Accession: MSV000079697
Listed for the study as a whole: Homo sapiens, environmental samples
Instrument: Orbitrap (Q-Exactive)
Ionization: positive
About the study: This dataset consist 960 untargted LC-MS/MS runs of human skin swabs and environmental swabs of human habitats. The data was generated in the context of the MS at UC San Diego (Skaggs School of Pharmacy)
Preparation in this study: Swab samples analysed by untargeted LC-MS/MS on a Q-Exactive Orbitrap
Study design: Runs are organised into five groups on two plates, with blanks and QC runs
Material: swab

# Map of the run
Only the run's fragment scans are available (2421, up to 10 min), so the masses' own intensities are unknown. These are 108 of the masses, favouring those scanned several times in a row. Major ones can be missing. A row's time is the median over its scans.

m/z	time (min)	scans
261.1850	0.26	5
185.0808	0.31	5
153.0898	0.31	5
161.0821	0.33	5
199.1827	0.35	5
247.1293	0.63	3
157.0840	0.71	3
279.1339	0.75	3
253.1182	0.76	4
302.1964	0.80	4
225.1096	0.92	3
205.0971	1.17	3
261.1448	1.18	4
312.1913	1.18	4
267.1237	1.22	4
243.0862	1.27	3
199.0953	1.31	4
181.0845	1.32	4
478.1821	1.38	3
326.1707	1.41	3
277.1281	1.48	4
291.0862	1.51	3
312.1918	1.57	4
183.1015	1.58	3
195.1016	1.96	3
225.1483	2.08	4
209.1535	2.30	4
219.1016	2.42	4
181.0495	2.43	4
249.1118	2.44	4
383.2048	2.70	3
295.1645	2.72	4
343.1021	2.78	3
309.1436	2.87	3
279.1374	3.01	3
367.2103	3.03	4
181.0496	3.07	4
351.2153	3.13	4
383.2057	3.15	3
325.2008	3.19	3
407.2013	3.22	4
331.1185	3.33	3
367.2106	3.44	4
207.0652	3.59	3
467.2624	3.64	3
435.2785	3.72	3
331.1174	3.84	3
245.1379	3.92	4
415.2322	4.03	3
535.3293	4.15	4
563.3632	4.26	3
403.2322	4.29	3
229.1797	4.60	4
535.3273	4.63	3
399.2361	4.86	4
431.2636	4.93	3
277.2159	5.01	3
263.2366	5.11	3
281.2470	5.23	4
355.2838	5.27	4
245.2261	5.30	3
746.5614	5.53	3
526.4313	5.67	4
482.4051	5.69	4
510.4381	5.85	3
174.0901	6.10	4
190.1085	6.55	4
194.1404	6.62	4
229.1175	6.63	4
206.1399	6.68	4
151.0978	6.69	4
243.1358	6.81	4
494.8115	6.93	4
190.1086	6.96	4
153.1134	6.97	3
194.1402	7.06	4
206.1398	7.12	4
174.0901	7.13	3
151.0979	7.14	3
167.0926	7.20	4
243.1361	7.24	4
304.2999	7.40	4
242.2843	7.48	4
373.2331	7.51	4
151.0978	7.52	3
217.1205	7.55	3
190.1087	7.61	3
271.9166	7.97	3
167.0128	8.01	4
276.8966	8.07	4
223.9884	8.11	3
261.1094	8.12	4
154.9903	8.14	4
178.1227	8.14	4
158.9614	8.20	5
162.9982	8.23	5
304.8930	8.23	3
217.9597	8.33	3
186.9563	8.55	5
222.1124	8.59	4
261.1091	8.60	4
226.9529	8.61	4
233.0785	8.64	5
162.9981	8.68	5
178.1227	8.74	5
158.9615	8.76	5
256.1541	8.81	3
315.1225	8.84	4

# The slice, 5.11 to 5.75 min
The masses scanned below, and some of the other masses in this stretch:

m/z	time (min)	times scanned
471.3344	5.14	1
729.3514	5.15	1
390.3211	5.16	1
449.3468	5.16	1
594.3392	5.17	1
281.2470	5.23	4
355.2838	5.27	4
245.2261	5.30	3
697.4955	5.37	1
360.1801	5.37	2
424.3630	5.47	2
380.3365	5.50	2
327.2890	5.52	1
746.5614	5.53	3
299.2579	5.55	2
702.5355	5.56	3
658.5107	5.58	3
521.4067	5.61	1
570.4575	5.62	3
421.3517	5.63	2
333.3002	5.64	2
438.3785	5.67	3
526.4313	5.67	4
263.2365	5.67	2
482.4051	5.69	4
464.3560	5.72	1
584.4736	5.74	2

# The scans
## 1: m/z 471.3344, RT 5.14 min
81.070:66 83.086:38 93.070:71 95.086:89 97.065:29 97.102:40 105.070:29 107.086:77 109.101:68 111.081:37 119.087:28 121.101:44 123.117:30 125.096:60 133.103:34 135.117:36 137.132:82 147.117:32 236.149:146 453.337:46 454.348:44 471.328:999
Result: By mass alone: 147.117 C11H15+, 137.132 C10H17+, 135.117 C10H15+, 123.117 C9H15+, 121.101 C9H13+, 111.081 C7H11O+, 109.101 C8H13+, 107.086 C8H11+, 105.070 C8H9+, 97.102 C7H13+, 97.065 C6H9O+, 95.086 C7H11+, 93.070 C7H9+, 83.086 C6H11+, 81.070 C6H9+.

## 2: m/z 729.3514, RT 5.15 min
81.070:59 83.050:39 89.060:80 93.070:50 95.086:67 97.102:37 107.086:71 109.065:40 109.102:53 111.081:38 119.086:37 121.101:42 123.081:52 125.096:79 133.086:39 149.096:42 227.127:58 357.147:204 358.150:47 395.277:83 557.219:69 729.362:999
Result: By mass alone: 121.101 C9H13+, 119.086 C9H11+, 111.081 C7H11O+, 109.102 C8H13+, 109.065 C7H9O+, 107.086 C8H11+, 97.102 C7H13+, 95.086 C7H11+, 93.070 C7H9+, 89.060 C4H9O2+, 83.050 C5H7O+, 81.070 C6H9+.

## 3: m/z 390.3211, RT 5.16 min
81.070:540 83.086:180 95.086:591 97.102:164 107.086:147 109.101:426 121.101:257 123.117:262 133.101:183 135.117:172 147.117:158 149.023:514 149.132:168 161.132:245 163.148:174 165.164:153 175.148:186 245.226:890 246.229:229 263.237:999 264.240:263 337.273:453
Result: Probably MG 18:1;O, C21H40O5, as [M+NH4]+. (p = 0.77).
Peak assignments: 337.273 C21H37O3+ (loss of 2 H2O + NH3); 263.237 C18H31O+; 245.226 C18H29+; 175.148 C13H19+; 165.164 C12H21+; 163.148 C12H19+; 161.132 C12H17+; 149.132 C11H17+; 147.117 C11H15+; 135.117 C10H15+; 133.101 C10H13+; 123.117 C9H15+; 121.101 C9H13+; 109.101 C8H13+; 107.086 C8H11+; 97.102 C7H13+; 95.086 C7H11+; 83.086 C6H11+; 81.070 C6H9+

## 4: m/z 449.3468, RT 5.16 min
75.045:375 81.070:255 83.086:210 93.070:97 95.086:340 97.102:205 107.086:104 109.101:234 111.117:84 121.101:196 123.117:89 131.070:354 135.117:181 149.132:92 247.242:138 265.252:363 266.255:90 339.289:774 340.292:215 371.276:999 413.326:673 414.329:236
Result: C24H49O7+; most likely C24H48O7 as [M+H]+. No structure assigned. (p = 0.98).
Peak assignments: 413.326 C24H45O5+ (loss of 2 H2O); 339.289 C21H39O3+; 149.132 C11H17+; 135.117 C10H15+; 131.070 C6H11O3+; 123.117 C9H15+; 121.101 C9H13+; 111.117 C8H15+; 109.101 C8H13+; 107.086 C8H11+; 97.102 C7H13+; 95.086 C7H11+; 93.070 C7H9+; 83.086 C6H11+; 81.070 C6H9+; 75.045 C3H7O2+

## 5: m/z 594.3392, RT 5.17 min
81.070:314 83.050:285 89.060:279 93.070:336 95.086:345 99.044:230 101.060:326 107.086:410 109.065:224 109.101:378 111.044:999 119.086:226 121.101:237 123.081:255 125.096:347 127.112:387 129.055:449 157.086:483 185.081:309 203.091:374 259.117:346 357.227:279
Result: By mass alone: 121.101 C9H13+, 119.086 C9H11+, 111.044 C6H7O2+, 109.101 C8H13+, 109.065 C7H9O+, 107.086 C8H11+, 101.060 C5H9O2+, 99.044 C5H7O2+, 95.086 C7H11+, 93.070 C7H9+, 89.060 C4H9O2+, 83.050 C5H7O+, 81.070 C6H9+. Ranked ion formulas (unconfirmed): C28H53NO10P+ 0.48; C30H48N3O9+ 0.08.

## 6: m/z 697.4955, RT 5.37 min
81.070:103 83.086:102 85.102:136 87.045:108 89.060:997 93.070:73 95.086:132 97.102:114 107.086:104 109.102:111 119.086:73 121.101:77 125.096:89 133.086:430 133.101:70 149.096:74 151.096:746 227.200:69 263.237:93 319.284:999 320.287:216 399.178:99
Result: By mass alone: 133.101 C10H13+, 121.101 C9H13+, 119.086 C9H11+, 109.102 C8H13+, 107.086 C8H11+, 97.102 C7H13+, 95.086 C7H11+, 93.070 C7H9+, 89.060 C4H9O2+, 87.045 C4H7O2+, 85.102 C6H13+, 83.086 C6H11+, 81.070 C6H9+. Ranked ion formulas (unconfirmed): C38H69N2O9+ 0.11.

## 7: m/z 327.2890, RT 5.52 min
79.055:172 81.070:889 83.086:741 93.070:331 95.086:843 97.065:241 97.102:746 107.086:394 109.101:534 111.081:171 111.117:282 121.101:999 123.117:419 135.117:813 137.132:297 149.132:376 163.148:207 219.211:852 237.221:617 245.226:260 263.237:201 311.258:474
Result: C20H39O3+; most likely C20H38O3 as [M+H]+. No structure assigned. (p = 0.80). Class: Fatty Acyls.
Peak assignments: 311.258 C19H35O3+ (loss of CH4); 263.237 C18H31O+; 245.226 C18H29+; 237.221 C16H29O+ (loss of C4H10O2); 163.148 C12H19+; 149.132 C11H17+; 137.132 C10H17+; 135.117 C10H15+; 123.117 C9H15+; 121.101 C9H13+; 111.117 C8H15+; 111.081 C7H11O+; 109.101 C8H13+; 107.086 C8H11+; 97.102 C7H13+; 97.065 C6H9O+; 95.086 C7H11+; 93.070 C7H9+; 83.086 C6H11+; 81.070 C6H9+; 79.055 C6H7+
Ranked candidates for C20H38O3 [M+H]+: 18% 2-hydroxybutyl (Z)-hexadec-9-enoate, CCCCCCC=CCCCCCCCC(=O)OCC(O)CC; 8% 1-hydroxybutan-2-yl (Z)-hexadec-9-enoate, CCCCCCC=CCCCCCCCC(=O)OC(CC)CO; 3% [(2R,3S)-3-hydroxybutan-2-yl] (Z)-hexadec-9-enoate, CCCCCCC=CCCCCCCCC(=O)OC(C)C(C)O; 71% other

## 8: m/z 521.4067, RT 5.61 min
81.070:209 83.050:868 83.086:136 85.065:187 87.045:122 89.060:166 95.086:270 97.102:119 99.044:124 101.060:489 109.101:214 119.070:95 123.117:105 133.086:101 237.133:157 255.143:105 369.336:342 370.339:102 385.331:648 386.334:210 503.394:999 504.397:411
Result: Ranked ion formulas (unconfirmed): C28H57O8+ 0.54. If right, neutral C28H56O8, [M+H]+. Assuming C28H57O8+: fragment formulas: 503.394 C28H55O7+, 385.331 C23H45O4+, 369.336 C23H45O3+, 255.143 C10H23O7+, 237.133 C10H21O6+, 123.117 C9H15+, 119.070 C5H11O3+, 109.101 C8H13+, 101.060 C5H9O2+, 99.044 C5H7O2+, 97.102 C7H13+, 95.086 C7H11+, 87.045 C4H7O2+, 85.065 C5H9O+, 83.086 C6H11+, 83.050 C5H7O+, 81.070 C6H9+.

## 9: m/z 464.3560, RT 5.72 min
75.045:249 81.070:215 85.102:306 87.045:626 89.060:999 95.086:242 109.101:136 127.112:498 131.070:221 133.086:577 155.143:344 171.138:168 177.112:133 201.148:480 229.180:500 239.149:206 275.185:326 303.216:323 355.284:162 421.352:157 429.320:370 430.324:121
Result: [M+NH4]+ of C24H46O7; best candidate, uncertain: Tetraethylene glycol di(2-ethylhexanoate), CCCCC(CC)C(=O)OCCOCCOCCOCCOC(=O)C(CC)CCCC. A better scan would help confirm this. (p = 0.54).
Peak assignments: 429.320 C24H45O6+ (loss of H2O + NH3); 421.352 C23H49O6+ (loss of HNCO); 355.284 C21H39O4+; 303.216 C16H31O5+; 275.185 C14H27O5+; 239.149 C10H23O6+; 229.180 C13H25O3+; 201.148 C11H21O3+; 171.138 C10H19O2+; 155.143 C10H19O+; 131.070 C6H11O3+; 127.112 C8H15O+; 109.101 C8H13+; 95.086 C7H11+; 87.045 C4H7O2+; 85.102 C6H13+; 81.070 C6H9+; 75.045 C3H7O2+
Ranked candidates for C24H46O7 [M+NH4]+: 54% Tetraethylene glycol di(2-ethylhexanoate), CCCCC(CC)C(=O)OCCOCCOCCOCCOC(=O)C(CC)CCCC; 46% other

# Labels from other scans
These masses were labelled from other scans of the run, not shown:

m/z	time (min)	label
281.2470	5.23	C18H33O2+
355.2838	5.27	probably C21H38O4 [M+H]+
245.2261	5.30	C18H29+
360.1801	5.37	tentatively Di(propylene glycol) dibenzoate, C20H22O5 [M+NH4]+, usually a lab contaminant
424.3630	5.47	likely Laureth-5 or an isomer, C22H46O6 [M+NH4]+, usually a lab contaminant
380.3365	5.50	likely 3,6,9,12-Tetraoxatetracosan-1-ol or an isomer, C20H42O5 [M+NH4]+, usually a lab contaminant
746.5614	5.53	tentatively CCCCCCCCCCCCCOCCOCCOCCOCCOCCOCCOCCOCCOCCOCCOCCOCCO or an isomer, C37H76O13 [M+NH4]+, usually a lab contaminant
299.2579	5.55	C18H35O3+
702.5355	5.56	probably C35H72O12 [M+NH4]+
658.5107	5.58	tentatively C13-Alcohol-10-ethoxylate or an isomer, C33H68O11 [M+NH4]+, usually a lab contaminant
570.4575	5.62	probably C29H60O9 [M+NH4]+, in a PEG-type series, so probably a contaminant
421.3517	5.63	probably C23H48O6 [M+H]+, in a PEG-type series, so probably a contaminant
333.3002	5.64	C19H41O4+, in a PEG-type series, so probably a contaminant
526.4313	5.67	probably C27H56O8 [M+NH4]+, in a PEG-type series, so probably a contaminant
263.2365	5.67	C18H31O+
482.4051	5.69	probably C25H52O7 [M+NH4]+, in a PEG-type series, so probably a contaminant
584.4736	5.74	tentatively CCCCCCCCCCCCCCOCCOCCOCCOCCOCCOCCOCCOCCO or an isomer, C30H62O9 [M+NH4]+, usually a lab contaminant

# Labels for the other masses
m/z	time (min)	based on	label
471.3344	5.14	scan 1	not assigned
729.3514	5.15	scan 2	not assigned
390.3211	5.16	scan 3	likely MG 18:1;O, C21H40O5 [M+NH4]+
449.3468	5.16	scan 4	probably C24H48O7 [M+H]+
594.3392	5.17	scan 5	not assigned
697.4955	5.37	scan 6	not assigned
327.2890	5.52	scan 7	probably C20H38O3 [M+H]+
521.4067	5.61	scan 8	not assigned
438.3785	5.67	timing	probably [M+NH4]+ of the molecule that gives 421.3517 (C23H48O6), in a PEG-type series, so probably a contaminant
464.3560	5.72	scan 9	tentatively Tetraethylene glycol di(2-ethylhexanoate), C24H46O7 [M+NH4]+, usually a lab contaminant

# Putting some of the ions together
- At 5.63 min, 2 masses probably come from one molecule, C23H48O6, in a PEG-type series, so probably a contaminant: 421.3517 [M+H]+ and 438.3785 [M+NH4]+.